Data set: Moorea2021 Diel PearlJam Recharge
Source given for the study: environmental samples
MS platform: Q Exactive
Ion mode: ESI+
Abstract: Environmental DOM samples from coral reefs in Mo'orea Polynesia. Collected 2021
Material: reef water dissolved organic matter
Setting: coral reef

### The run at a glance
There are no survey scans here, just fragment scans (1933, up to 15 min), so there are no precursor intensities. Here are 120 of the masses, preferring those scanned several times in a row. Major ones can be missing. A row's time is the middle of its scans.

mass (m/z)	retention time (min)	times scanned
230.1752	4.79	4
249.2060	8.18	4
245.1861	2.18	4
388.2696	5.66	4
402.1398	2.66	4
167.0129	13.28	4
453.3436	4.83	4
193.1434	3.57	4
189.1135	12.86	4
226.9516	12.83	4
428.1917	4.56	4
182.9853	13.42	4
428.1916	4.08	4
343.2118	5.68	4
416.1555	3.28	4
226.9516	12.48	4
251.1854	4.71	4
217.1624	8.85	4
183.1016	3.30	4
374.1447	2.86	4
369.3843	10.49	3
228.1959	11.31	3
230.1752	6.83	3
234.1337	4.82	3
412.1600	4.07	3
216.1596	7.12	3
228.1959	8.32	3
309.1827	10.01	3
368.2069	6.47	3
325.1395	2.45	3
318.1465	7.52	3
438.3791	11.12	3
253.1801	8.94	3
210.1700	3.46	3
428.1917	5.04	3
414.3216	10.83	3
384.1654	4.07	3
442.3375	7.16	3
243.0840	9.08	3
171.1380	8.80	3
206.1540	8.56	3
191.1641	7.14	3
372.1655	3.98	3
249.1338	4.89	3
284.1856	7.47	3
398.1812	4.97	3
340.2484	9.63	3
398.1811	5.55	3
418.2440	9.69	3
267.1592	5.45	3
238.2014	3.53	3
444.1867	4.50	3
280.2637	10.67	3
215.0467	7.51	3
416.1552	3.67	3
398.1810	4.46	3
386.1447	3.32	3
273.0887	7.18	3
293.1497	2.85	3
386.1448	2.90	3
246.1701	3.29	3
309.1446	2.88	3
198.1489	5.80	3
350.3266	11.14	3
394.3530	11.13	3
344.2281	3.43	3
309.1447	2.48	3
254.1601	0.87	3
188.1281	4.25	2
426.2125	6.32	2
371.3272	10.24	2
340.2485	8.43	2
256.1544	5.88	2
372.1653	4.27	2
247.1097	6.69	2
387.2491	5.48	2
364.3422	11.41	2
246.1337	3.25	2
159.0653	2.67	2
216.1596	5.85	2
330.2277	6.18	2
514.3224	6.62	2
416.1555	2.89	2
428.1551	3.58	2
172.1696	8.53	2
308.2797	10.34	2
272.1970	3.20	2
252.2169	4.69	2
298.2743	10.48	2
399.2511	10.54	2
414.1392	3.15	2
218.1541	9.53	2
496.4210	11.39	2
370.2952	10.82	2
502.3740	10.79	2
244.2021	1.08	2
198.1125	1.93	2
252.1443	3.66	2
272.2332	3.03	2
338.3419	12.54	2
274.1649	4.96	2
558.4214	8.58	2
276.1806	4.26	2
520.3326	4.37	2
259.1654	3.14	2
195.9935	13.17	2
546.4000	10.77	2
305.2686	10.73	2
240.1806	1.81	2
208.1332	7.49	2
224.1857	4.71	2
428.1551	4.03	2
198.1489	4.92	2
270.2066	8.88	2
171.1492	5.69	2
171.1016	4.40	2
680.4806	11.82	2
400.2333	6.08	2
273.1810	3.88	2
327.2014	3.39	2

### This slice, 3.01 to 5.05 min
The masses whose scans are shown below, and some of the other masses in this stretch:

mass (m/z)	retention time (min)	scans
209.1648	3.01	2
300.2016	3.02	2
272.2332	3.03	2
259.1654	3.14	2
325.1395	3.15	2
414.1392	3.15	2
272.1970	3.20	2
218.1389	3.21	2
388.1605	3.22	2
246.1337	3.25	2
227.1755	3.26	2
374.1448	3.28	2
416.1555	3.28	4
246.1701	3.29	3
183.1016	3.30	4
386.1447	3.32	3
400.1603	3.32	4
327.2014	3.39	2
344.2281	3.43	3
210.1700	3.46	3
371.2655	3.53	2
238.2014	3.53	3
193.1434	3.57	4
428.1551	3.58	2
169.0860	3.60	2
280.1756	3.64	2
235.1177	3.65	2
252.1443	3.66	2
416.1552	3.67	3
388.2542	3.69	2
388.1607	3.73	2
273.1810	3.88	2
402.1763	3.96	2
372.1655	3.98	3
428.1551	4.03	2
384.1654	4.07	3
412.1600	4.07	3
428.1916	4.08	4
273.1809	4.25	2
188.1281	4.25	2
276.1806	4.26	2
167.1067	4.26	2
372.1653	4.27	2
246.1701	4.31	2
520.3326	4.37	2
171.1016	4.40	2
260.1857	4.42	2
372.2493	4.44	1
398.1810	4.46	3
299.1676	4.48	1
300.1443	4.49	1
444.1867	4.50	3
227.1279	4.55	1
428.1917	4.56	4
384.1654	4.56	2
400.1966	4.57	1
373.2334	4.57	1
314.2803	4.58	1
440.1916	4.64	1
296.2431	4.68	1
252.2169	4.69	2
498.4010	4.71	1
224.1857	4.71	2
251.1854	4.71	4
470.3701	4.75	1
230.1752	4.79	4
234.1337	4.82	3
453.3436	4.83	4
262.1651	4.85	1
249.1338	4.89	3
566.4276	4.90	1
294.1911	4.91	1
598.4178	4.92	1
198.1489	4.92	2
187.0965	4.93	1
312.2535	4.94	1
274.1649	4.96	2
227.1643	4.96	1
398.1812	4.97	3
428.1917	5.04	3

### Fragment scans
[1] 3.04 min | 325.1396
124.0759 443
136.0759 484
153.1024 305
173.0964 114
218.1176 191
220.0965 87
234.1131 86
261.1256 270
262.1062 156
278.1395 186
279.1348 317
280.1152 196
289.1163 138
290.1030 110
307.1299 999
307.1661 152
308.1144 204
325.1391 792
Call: Composition C15H21N2O6+; not identified further. Estimated probability 0.99.
Fragment ions:
124.0759 C7H10NO+
136.0759 C8H10NO+ (loss of C7H11NO5)
153.1024 C8H13N2O+ (loss of C7H8O5)
173.0964 C12H13O+ (loss of C3H8N2O5)
218.1176 C13H16NO2+ (loss of C2H5NO4)
220.0965 C12H14NO3+ (loss of C3H7NO3)
234.1131 C13H16NO3+ (loss of C2H5NO3)
279.1348 C14H19N2O4+ (loss of CH2O2)
290.1030 C15H16NO5+ (loss of H2O + NH3)
307.1299 C15H19N2O5+ (loss of H2O)
308.1144 C15H18NO6+ (loss of NH3)
325.1391 precursor

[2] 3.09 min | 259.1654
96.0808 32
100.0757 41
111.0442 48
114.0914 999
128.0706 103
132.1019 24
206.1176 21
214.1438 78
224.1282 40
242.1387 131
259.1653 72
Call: Composition C12H23N2O4+; not identified further. Estimated probability 1.00. Class: Fatty Acyls.
Fragment ions:
100.0757 C5H10NO+ (loss of C7H13NO3)
111.0442 C6H7O2+ (loss of C6H16N2O2)
114.0914 C6H12NO+ (loss of C6H11NO3)
128.0706 C6H10NO2+ (loss of C6H13NO2)
214.1438 C11H20NO3+ (loss of CH3NO)
242.1387 C12H20NO4+ (loss of NH3)
259.1653 precursor

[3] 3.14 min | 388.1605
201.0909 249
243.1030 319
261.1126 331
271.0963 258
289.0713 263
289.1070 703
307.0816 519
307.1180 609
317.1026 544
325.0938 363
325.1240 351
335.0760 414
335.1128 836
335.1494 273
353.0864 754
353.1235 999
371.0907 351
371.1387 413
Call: Ion C17H26NO9+, likely [M+NH4]+ of C17H22O9; structure open. Estimated probability 0.98.
Fragment ions:
201.0909 C13H13O2+
261.1126 C15H17O4+
271.0963 C16H15O4+
289.0713 C15H13O6+
289.1070 C16H17O5+
307.0816 C15H15O7+
307.1180 C16H19O6+
317.1026 C17H17O6+
335.1128 C17H19O7+ (loss of 2 H2O + NH3)
353.1235 C17H21O8+ (loss of H2O + NH3)

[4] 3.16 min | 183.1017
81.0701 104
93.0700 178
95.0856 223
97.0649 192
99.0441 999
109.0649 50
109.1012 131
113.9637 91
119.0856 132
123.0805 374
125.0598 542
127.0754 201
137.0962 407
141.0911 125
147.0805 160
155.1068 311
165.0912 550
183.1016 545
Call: Composition C10H15O3+; not identified further. Estimated probability 1.00.
Fragment ions:
81.0701 C6H9+ (loss of C4H6O3)
93.0700 C7H9+ (loss of C3H6O3)
95.0856 C7H11+ (loss of C3H4O3)
97.0649 C6H9O+ (loss of C4H6O2)
99.0441 C5H7O2+ (loss of C5H8O)
109.0649 C7H9O+ (loss of C3H6O2)
109.1012 C8H13+ (loss of C2H2O3)
119.0856 C9H11+ (loss of CH2O2 + H2O)
123.0805 C8H11O+ (loss of C2H4O2)
125.0598 C7H9O2+ (loss of C3H6O)
127.0754 C7H11O2+ (loss of C3H4O)
137.0962 C9H13O+ (loss of CH2O2)
141.0911 C8H13O2+ (loss of C2H2O)
147.0805 C10H11O+ (loss of 2 H2O)
155.1068 C9H15O2+ (loss of CO)
165.0912 C10H13O2+ (loss of H2O)
183.1016 precursor

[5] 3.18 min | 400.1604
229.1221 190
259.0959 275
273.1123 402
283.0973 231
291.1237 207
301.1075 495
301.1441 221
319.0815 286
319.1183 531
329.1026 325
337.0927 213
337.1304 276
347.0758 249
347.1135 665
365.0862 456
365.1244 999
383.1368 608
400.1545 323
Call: Ion C18H26NO9+, likely [M+NH4]+ of C18H22O9; structure open. Estimated probability 0.98.
Fragment ions:
229.1221 C15H17O2+ (loss of C3H9NO7)
259.0959 C15H15O4+
273.1123 C16H17O4+
283.0973 C17H15O4+
291.1237 C16H19O5+ (loss of C2H7NO4)
301.1075 C17H17O5+
319.0815 C16H15O7+
319.1183 C17H19O6+
329.1026 C18H17O6+
337.0927 C16H17O8+
347.1135 C18H19O7+ (loss of 2 H2O + NH3)
365.1244 C18H21O8+ (loss of H2O + NH3)

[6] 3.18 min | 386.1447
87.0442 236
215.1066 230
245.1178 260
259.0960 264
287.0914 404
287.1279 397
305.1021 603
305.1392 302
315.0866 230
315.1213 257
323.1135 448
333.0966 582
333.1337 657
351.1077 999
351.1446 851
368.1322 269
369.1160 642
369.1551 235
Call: Ion C17H24NO9+, likely [M+NH4]+ of C17H20O9; structure open. Estimated probability 0.94.
Fragment ions:
87.0442 C4H7O2+
215.1066 C14H15O2+ (loss of C3H9NO7)
245.1178 C15H17O3+ (loss of C2H7NO6)
259.0960 C15H15O4+
287.0914 C16H15O5+
305.1021 C16H17O6+
315.0866 C17H15O6+
323.1135 C16H19O7+ (loss of CH5NO2)
333.0966 C17H17O7+ (loss of 2 H2O + NH3)
351.1077 C17H19O8+ (loss of H2O + NH3)

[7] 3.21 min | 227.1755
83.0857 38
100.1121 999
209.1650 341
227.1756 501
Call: Composition C12H23N2O2+; not identified further. Estimated probability 1.00.
Fragment ions:
100.1121 C6H14N+ (loss of C6H9NO2)
209.1650 C12H21N2O+ (loss of H2O)
227.1756 precursor

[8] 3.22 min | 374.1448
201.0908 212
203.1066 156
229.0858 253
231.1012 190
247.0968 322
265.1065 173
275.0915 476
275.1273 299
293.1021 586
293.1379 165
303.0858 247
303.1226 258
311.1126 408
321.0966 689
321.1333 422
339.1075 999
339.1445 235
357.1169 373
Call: Ion C16H24NO9+, likely [M+NH4]+ of C16H20O9; structure open. Estimated probability 0.98.
Fragment ions:
201.0908 C13H13O2+
203.1066 C13H15O2+ (loss of C3H9NO7)
229.0858 C14H13O3+
231.1012 C14H15O3+
247.0968 C14H15O4+
265.1065 C14H17O5+ (loss of C2H7NO4)
275.0915 C15H15O5+
293.1021 C15H17O6+
303.0858 C16H15O6+
311.1126 C15H19O7+ (loss of CH5NO2)
321.0966 C16H17O7+ (loss of 2 H2O + NH3)
339.1075 C16H19O8+ (loss of H2O + NH3)
357.1169 C16H21O9+ (loss of NH3)

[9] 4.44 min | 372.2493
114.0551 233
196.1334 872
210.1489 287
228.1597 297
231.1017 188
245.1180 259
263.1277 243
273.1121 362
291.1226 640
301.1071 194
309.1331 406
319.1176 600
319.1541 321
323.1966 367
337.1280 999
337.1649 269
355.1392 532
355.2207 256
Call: Composition C18H34N3O5+; not identified further. A better scan would help confirm this. Some main peaks are unassigned, so the spectrum may be mixed.

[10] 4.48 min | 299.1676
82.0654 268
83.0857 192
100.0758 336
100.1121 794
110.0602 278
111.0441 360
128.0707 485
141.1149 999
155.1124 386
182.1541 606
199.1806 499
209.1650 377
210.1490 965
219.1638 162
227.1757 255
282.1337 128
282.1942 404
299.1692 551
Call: Best ion formula, uncertain: C16H27O3S+. A better scan would help confirm this. Some main peaks are unassigned, so the spectrum may be mixed.

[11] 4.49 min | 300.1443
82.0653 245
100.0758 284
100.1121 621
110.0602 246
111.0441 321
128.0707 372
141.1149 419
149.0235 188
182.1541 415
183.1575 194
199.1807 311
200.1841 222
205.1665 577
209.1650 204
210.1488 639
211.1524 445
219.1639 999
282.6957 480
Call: Composition C14H22NO6+; not identified further. A better scan would help confirm this. Estimated probability 0.98.
Fragment ions:
111.0441 C6H7O2+ (loss of C8H15NO4)
149.0235 C8H5O3+
182.1541 C11H20NO+ (loss of C3H2O5)
210.1488 C12H20NO2+ (loss of C2H2O4)

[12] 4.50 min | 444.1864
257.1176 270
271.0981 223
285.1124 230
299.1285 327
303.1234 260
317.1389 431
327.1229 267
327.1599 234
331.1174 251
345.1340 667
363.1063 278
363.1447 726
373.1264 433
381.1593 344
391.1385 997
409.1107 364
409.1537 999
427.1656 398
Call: Ion C20H30NO10+, likely [M+NH4]+ of C20H26O10; structure open. Estimated probability 0.96.
Fragment ions:
285.1124 C17H17O4+
299.1285 C18H19O4+
303.1234 C17H19O5+
317.1389 C18H21O5+
327.1229 C19H19O5+
331.1174 C18H19O6+
345.1340 C19H21O6+
363.1063 C18H19O8+
363.1447 C19H23O7+
391.1385 C20H23O8+ (loss of 2 H2O + NH3)

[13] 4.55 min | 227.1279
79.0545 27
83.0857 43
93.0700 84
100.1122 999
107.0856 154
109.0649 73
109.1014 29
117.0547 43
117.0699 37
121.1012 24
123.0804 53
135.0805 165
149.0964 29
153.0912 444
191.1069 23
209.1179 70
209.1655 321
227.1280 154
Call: Ion C12H19O4+, likely [M+H]+ of C12H18O4; structure open.

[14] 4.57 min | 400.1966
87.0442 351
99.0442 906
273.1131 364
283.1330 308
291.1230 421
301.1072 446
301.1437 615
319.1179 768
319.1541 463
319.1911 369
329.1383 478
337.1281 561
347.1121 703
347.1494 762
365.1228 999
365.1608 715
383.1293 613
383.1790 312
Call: Ion C19H30NO8+, likely [M+NH4]+ of C19H26O8; structure open. Estimated probability 0.98.
Fragment ions:
87.0442 C4H7O2+
99.0442 C5H7O2+
273.1131 C16H17O4+
283.1330 C18H19O3+
291.1230 C16H19O5+
301.1072 C17H17O5+
301.1437 C18H21O4+
319.1179 C17H19O6+
319.1541 C18H23O5+
329.1383 C19H21O5+
337.1281 C17H21O7+
347.1494 C19H23O6+ (loss of 2 H2O + NH3)
365.1608 C19H25O7+ (loss of H2O + NH3)

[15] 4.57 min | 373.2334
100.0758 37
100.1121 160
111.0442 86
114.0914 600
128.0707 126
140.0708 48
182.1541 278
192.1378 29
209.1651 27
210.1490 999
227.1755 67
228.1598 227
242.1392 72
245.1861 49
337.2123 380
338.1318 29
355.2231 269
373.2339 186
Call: [M+H]+ of C18H32N2O6; a weak lead is O=C(O)CCCCC(=O)NCCCCCCNC(=O)CCCCC(=O)O or something close to it. Estimated probability 0.51. Class: Carboxylic acids and derivatives.
Fragment ions:
100.1121 C6H14N+
111.0442 C6H7O2+
114.0914 C6H12NO+
128.0707 C6H10NO2+
140.0708 C7H10NO2+
182.1541 C11H20NO+ (loss of C7H13NO5)
210.1490 C12H20NO2+ (loss of C6H13NO4)
227.1755 C12H23N2O2+ (loss of C6H10O4)
228.1598 C12H22NO3+ (loss of C6H11NO3)
242.1392 C12H20NO4+ (loss of C6H13NO2)
245.1861 C12H25N2O3+ (loss of C6H8O3)
337.2123 C18H29N2O4+ (loss of 2 H2O)
355.2231 C18H31N2O5+ (loss of H2O)
373.2339 precursor
Chance of each structure for C18H32N2O6 [M+H]+:
O=C(O)CCCCC(=O)NCCCCCCNC(=O)CCCCC(=O)O (25%)
none of these (75%)

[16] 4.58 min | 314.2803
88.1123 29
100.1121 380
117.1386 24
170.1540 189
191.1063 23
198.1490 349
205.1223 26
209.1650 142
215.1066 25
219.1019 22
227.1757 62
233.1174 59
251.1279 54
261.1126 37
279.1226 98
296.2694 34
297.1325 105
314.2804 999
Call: Ion C17H36N3O2+, likely [M+H]+ of C17H35N3O2; structure open. Estimated probability 0.87.
Fragment ions:
88.1123 C5H14N+
100.1121 C6H14N+
117.1386 C6H17N2+ (loss of C11H19NO2)
170.1540 C10H20NO+ (loss of C7H16N2O)
198.1490 C11H20NO2+ (loss of C6H16N2)
227.1757 C12H23N2O2+ (loss of C5H13N)
296.2694 C17H34N3O+ (loss of H2O)
314.2804 precursor
Chance of each structure for C17H35N3O2 [M+H]+:
CCCCCNC(=O)CCCCC(=O)NCCCCCCN (in silico) (16%)
none of these (84%)

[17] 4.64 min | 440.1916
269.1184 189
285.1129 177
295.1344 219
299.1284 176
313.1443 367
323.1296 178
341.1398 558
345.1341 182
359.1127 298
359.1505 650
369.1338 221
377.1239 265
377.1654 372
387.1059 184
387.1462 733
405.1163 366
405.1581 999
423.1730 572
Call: Ion C21H30NO9+, likely [M+NH4]+ of C21H26O9; structure open.

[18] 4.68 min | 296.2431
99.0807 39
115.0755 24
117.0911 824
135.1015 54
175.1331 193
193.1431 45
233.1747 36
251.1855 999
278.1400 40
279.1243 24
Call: [M+NH4]+ of C14H30O5; best candidate, uncertain: CCOCC(C)OCC(C)OCC(C)OCC(C)O. Estimated probability 0.62. Class: Organooxygen compounds.
Fragment ions:
117.0911 C6H13O2+
135.1015 C6H15O3+ (loss of C8H19NO2)
193.1431 C9H21O4+ (loss of C5H13NO)
251.1855 C12H27O5+ (loss of C2H7N)
Chance of each structure for C14H30O5 [M+NH4]+:
CCOCC(C)OCC(C)OCC(C)OCC(C)O (62%)
2-[2-[2-(2-ethoxypropoxy)propoxy]propoxy]propan-1-ol, CCOC(C)COC(C)COC(C)COC(C)CO (6%)
none of these (32%)

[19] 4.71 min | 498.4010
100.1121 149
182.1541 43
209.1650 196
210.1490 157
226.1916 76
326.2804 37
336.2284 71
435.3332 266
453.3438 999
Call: Best ion formula, uncertain: C25H56NO8+. This spectrum alone may not be enough to confirm it. Estimated probability 0.50.
Fragment ions:
182.1541 C11H20NO+
210.1490 C12H20NO2+
435.3332 C23H47O7+
453.3438 C23H49O8+ (loss of C2H7N)
Chance of each structure for C25H52O8 [M+NH4]+:
CCCCCCCCCCCOCCOCCOCCOCCOCCOCCOCCO (29%)
none of these (71%)

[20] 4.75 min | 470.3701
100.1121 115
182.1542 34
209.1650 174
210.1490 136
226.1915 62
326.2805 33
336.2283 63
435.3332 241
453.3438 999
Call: [M+NH4]+ of C24H44N4O4; best candidate, uncertain: O=C1CCCCC(=O)NCCCCCCNC(=O)CCCCC(=O)NCCCCCCN1. Estimated probability 0.68. Class: Lactams.
Fragment ions:
100.1121 C6H14N+
209.1650 C12H21N2O+
210.1490 C12H20NO2+
226.1915 C12H24N3O+
435.3332 C24H43N4O3+ (loss of H2O + NH3)
453.3438 C24H45N4O4+ (loss of NH3)
Chance of each structure for C24H44N4O4 [M+NH4]+:
O=C1CCCCC(=O)NCCCCCCNC(=O)CCCCC(=O)NCCCCCCN1 (68%)
none of these (32%)

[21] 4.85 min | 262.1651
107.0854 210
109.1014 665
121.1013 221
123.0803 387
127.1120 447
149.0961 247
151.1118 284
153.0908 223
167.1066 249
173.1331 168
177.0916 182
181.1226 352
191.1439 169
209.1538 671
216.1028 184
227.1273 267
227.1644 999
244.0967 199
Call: Best ion formula, uncertain: C12H24NO5+. A better scan would help confirm this. Estimated probability 0.77.
Fragment ions:
107.0854 C8H11+
109.1014 C8H13+ (loss of C4H11NO5)
121.1013 C9H13+
123.0803 C8H11O+
127.1120 C8H15O+ (loss of C4H9NO4)
149.0961 C10H13O+
151.1118 C10H15O+
153.0908 C9H13O2+
167.1066 C10H15O2+
177.0916 C11H13O2+
181.1226 C11H17O2+
227.1273 C12H19O4+ (loss of H2O + NH3)

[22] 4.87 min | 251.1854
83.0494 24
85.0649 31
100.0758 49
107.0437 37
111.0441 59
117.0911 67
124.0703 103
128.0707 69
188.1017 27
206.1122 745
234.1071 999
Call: Best ion formula, uncertain: C12H27O5+. A better scan would help confirm this. Some main peaks are unassigned, so the spectrum may be mixed.

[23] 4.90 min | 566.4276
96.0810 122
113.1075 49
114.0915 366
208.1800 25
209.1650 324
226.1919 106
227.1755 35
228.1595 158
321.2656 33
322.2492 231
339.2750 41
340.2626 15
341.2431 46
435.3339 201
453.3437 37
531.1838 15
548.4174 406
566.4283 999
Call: [M+H]+ of C30H55N5O5; best candidate, uncertain: O=C1CCCCCNC(=O)CCCCCNC(=O)CCCCCNC(=O)CCCCCNC(=O)CCCCCN1. Estimated probability 0.58.
Fragment ions:
96.0810 C6H10N+
113.1075 C6H13N2+
114.0915 C6H12NO+
208.1800 C12H22N3+
209.1650 C12H21N2O+
226.1919 C12H24N3O+
227.1755 C12H23N2O2+
228.1595 C12H22NO3+
321.2656 C18H33N4O+
322.2492 C18H32N3O2+
339.2750 C18H35N4O2+
341.2431 C18H33N2O4+
435.3339 C24H43N4O3+ (loss of C6H13NO2)
453.3437 C24H45N4O4+ (loss of C6H11NO)
548.4174 C30H54N5O4+ (loss of H2O)
566.4283 precursor
Chance of each structure for C30H55N5O5 [M+H]+:
O=C1CCCCCNC(=O)CCCCCNC(=O)CCCCCNC(=O)CCCCCNC(=O)CCCCCN1 (58%)
none of these (42%)

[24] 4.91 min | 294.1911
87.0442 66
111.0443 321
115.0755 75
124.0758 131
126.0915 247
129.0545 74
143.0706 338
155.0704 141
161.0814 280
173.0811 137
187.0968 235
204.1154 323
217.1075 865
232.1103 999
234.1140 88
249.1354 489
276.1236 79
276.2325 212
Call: Best ion formula, uncertain: C13H28NO6+. A better scan would help confirm this. Estimated probability 0.80.
Fragment ions:
87.0442 C4H7O2+
111.0443 C6H7O2+
115.0755 C6H11O2+ (loss of C7H17NO4)
129.0545 C6H9O3+
143.0706 C7H11O3+
155.0704 C8H11O3+
161.0814 C7H13O4+ (loss of C6H15NO2)
204.1154 C13H16O2+•
217.1075 C10H17O5+

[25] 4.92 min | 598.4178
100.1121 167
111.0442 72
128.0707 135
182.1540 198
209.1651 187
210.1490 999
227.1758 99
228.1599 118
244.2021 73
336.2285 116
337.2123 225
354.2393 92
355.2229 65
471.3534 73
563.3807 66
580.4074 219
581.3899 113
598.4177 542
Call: Ion C30H56N5O7+, likely [M+H]+ of C30H55N5O7; structure open. Estimated probability 0.89.
Fragment ions:
100.1121 C6H14N+
111.0442 C6H7O2+
128.0707 C6H10NO2+
182.1540 C11H20NO+
209.1651 C12H21N2O+
210.1490 C12H20NO2+
227.1758 C12H23N2O2+
228.1599 C12H22NO3+
244.2021 C12H26N3O2+
336.2285 C18H30N3O3+
337.2123 C18H29N2O4+
354.2393 C18H32N3O4+
355.2229 C18H31N2O5+
471.3534 C24H47N4O5+ (loss of C6H9NO2)
563.3807 C30H51N4O6+ (loss of H2O + NH3)
580.4074 C30H54N5O6+ (loss of H2O)
581.3899 C30H53N4O7+ (loss of NH3)
598.4177 precursor

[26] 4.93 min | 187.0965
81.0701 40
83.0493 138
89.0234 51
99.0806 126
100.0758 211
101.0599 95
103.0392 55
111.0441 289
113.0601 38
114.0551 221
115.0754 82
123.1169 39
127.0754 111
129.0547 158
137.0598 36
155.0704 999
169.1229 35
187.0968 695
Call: Ion C9H15O4+, likely [M+H]+ of C9H14O4; structure open. Estimated probability 0.73.
Fragment ions:
83.0493 C5H7O+ (loss of C4H8O3)
89.0234 C3H5O3+ (loss of C6H10O)
99.0806 C6H11O+ (loss of C3H4O3)
101.0599 C5H9O2+ (loss of C4H6O2)
103.0392 C4H7O3+ (loss of C5H8O)
111.0441 C6H7O2+ (loss of C3H8O2)
115.0754 C6H11O2+ (loss of C3H4O2)
127.0754 C7H11O2+ (loss of C2H4O2)
129.0547 C6H9O3+ (loss of C3H6O)
155.0704 C8H11O3+ (loss of CH4O)
187.0968 precursor

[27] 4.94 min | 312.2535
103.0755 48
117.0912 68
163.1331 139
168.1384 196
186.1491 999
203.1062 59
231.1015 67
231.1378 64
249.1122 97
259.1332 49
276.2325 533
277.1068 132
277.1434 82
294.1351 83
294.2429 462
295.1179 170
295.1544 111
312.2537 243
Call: Ion C18H34NO3+, likely [M+H]+ of C18H33NO3; structure open. Estimated probability 0.76.
Fragment ions:
103.0755 C5H11O2+
117.0912 C6H13O2+ (loss of C12H21NO)
163.1331 C8H19O3+ (loss of C10H15N)
168.1384 C10H18NO+ (loss of C8H16O2)
186.1491 C10H20NO2+ (loss of C8H14O)
276.2325 C18H30NO+ (loss of 2 H2O)
294.2429 C18H32NO2+ (loss of H2O)
312.2537 precursor

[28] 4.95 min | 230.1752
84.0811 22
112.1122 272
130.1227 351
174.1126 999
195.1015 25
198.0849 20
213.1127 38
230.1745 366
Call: [M+H]+ of C12H23NO3, probably Icaridin, CCC(C)OC(=O)N1CCCCC1CCO. Estimated probability 0.81. Class: Piperidines.
Fragment ions:
112.1122 C7H14N+ (loss of C5H10O3)
130.1227 C7H16NO+ (*N1CCCCC1CCO)
174.1126 C8H16NO3+ (*OC(=O)N1CCCCC1CCO)
230.1745 precursor
Chance of each structure for C12H23NO3 [M+H]+:
Icaridin, CCC(C)OC(=O)N1CCCCC1CCO (81%)
none of these (19%)

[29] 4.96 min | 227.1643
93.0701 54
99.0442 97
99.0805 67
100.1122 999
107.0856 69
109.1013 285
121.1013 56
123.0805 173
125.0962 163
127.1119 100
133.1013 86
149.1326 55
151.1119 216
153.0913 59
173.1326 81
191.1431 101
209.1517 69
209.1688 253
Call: Ion C13H23O3+, likely [M+H]+ of C13H22O3; structure open.

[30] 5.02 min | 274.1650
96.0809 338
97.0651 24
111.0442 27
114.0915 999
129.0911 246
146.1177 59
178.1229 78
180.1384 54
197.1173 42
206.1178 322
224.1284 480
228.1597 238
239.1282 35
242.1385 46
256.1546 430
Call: [M+H]+ of C13H23NO5; best candidate, uncertain: 6-[(6-methoxy-6-oxohexyl)amino]-6-oxohexanoic acid, COC(=O)CCCCCNC(=O)CCCCC(=O)O. Estimated probability 0.67. Class: Fatty Acyls.
Fragment ions:
96.0809 C6H10N+ (loss of C7H14O5)
114.0915 C6H12NO+ (loss of C7H12O4)
129.0911 C7H13O2+ (loss of C6H11NO3)
146.1177 C7H16NO2+ (loss of C6H8O3)
178.1229 C11H16NO+
180.1384 C11H18NO+ (loss of C2H6O4)
197.1173 C11H17O3+ (loss of C2H7NO2)
206.1178 C12H16NO2+
224.1284 C12H18NO3+
228.1597 C12H22NO3+ (loss of CH2O2)
242.1385 C12H20NO4+ (loss of CH4O)
256.1546 C13H22NO4+ (loss of H2O)
Chance of each structure for C13H23NO5 [M+H]+:
6-[(6-methoxy-6-oxohexyl)amino]-6-oxohexanoic acid, COC(=O)CCCCCNC(=O)CCCCC(=O)O (67%)
none of these (33%)

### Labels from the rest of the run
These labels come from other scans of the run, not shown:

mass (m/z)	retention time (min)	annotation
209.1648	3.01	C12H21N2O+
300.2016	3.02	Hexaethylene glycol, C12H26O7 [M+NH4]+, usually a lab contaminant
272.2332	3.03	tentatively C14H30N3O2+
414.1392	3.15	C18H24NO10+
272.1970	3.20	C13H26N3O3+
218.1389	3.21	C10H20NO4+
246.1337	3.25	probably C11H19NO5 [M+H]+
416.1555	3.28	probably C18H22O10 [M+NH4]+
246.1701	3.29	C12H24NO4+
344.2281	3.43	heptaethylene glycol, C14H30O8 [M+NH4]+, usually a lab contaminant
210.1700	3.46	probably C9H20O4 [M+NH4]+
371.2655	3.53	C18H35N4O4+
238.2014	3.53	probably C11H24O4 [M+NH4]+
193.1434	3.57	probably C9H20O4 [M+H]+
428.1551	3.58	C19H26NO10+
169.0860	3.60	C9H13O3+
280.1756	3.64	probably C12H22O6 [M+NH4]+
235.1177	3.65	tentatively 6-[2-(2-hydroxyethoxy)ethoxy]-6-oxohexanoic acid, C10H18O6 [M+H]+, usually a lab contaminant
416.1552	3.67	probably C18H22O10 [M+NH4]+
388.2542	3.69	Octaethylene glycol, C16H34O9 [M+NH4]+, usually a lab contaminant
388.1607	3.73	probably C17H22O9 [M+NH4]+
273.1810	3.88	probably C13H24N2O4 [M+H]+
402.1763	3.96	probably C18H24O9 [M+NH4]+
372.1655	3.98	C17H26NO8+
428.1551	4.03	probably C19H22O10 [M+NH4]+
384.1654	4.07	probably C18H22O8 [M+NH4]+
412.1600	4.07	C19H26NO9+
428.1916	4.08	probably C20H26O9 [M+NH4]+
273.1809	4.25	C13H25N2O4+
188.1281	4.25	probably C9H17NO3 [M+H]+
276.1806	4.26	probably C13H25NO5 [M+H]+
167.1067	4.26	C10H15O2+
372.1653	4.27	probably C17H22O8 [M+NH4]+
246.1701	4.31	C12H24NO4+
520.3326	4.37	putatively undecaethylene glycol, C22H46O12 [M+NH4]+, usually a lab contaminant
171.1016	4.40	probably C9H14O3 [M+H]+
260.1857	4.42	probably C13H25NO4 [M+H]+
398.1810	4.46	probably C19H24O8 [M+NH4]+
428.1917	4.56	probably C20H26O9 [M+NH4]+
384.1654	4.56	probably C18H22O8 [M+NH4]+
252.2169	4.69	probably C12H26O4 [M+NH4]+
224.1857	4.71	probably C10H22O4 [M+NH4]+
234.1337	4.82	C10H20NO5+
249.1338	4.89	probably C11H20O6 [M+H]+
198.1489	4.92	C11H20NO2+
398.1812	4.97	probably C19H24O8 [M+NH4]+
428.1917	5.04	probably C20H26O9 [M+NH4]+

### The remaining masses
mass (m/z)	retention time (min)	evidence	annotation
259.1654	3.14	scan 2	C12H23N2O4+
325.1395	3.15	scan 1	C15H21N2O6+
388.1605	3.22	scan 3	probably C17H22O9 [M+NH4]+
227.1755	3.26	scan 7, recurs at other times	C12H23N2O2+ (perhaps background, or a peak's tail)
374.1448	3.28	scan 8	probably C16H20O9 [M+NH4]+
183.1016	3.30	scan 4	C10H15O3+
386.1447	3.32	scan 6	probably C17H20O9 [M+NH4]+
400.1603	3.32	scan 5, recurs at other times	probably C18H22O9 [M+NH4]+ (perhaps background, or a peak's tail)
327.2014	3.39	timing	probably [M+H]+ of the molecule that gives 344.2281 (heptaethylene glycol), usually a lab contaminant
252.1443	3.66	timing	probably [M+NH4]+ of the molecule that gives 235.1177 (C10H18O6), usually a lab contaminant
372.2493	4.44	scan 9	probably C18H34N3O5+ (the spectrum may be mixed)
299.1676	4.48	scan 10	tentatively C16H27O3S+ (the spectrum may be mixed)
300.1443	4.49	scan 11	probably C14H22NO6+
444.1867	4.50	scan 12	probably C20H26O10 [M+NH4]+
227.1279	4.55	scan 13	probably C12H18O4 [M+H]+
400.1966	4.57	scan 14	probably C19H26O8 [M+NH4]+
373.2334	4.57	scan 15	tentatively O=C(O)CCCCC(=O)NCCCCCCNC(=O)CCCCC(=O)O or an isomer, C18H32N2O6 [M+H]+, usually a lab contaminant
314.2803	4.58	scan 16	probably C17H35N3O2 [M+H]+
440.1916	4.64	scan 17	probably C21H26O9 [M+NH4]+
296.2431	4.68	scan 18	tentatively CCOCC(C)OCC(C)OCC(C)OCC(C)O, C14H30O5 [M+NH4]+, usually a lab contaminant
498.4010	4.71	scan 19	tentatively C25H56NO8+
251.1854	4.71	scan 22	tentatively C12H27O5+ (the spectrum may be mixed)
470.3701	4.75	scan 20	tentatively O=C1CCCCC(=O)NCCCCCCNC(=O)CCCCC(=O)NCCCCCCN1, C24H44N4O4 [M+NH4]+, usually a lab contaminant
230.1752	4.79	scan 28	likely Icaridin, C12H23NO3 [M+H]+
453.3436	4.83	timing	probably [M+H]+ of the molecule that gives 470.3701 (tentatively O=C1CCCCC(=O)NCCCCCCNC(=O)CCCCC(=O)NCCCCCCN1), usually a lab contaminant
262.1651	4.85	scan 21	tentatively C12H24NO5+
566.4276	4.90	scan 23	tentatively O=C1CCCCCNC(=O)CCCCCNC(=O)CCCCCNC(=O)CCCCCNC(=O)CCCCCN1, C30H55N5O5 [M+H]+, usually a lab contaminant
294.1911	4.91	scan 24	tentatively C13H28NO6+
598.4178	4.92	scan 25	probably C30H55N5O7 [M+H]+
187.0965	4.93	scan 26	probably C9H14O4 [M+H]+
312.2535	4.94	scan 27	probably C18H33NO3 [M+H]+
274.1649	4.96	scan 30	tentatively 6-[(6-methoxy-6-oxohexyl)amino]-6-oxohexanoic acid, C13H23NO5 [M+H]+, usually a lab contaminant
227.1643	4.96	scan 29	probably C13H22O3 [M+H]+

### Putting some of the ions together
- At 3.43 min, 2 masses probably come from one molecule, heptaethylene glycol (C14H30O8), usually a lab contaminant: 344.2281 [M+NH4]+ and 327.2014 [M+H]+.
- At 3.65 min, 2 masses probably come from one molecule, tentatively 6-[2-(2-hydroxyethoxy)ethoxy]-6-oxohexanoic acid (C10H18O6), usually a lab contaminant: 235.1177 [M+H]+ and 252.1443 [M+NH4]+.
- At 4.75 min, 2 masses probably come from one molecule, tentatively O=C1CCCCC(=O)NCCCCCCNC(=O)CCCCC(=O)NCCCCCCN1 (C24H44N4O4), usually a lab contaminant: 470.3701 [M+NH4]+ and 453.3436 [M+H]+.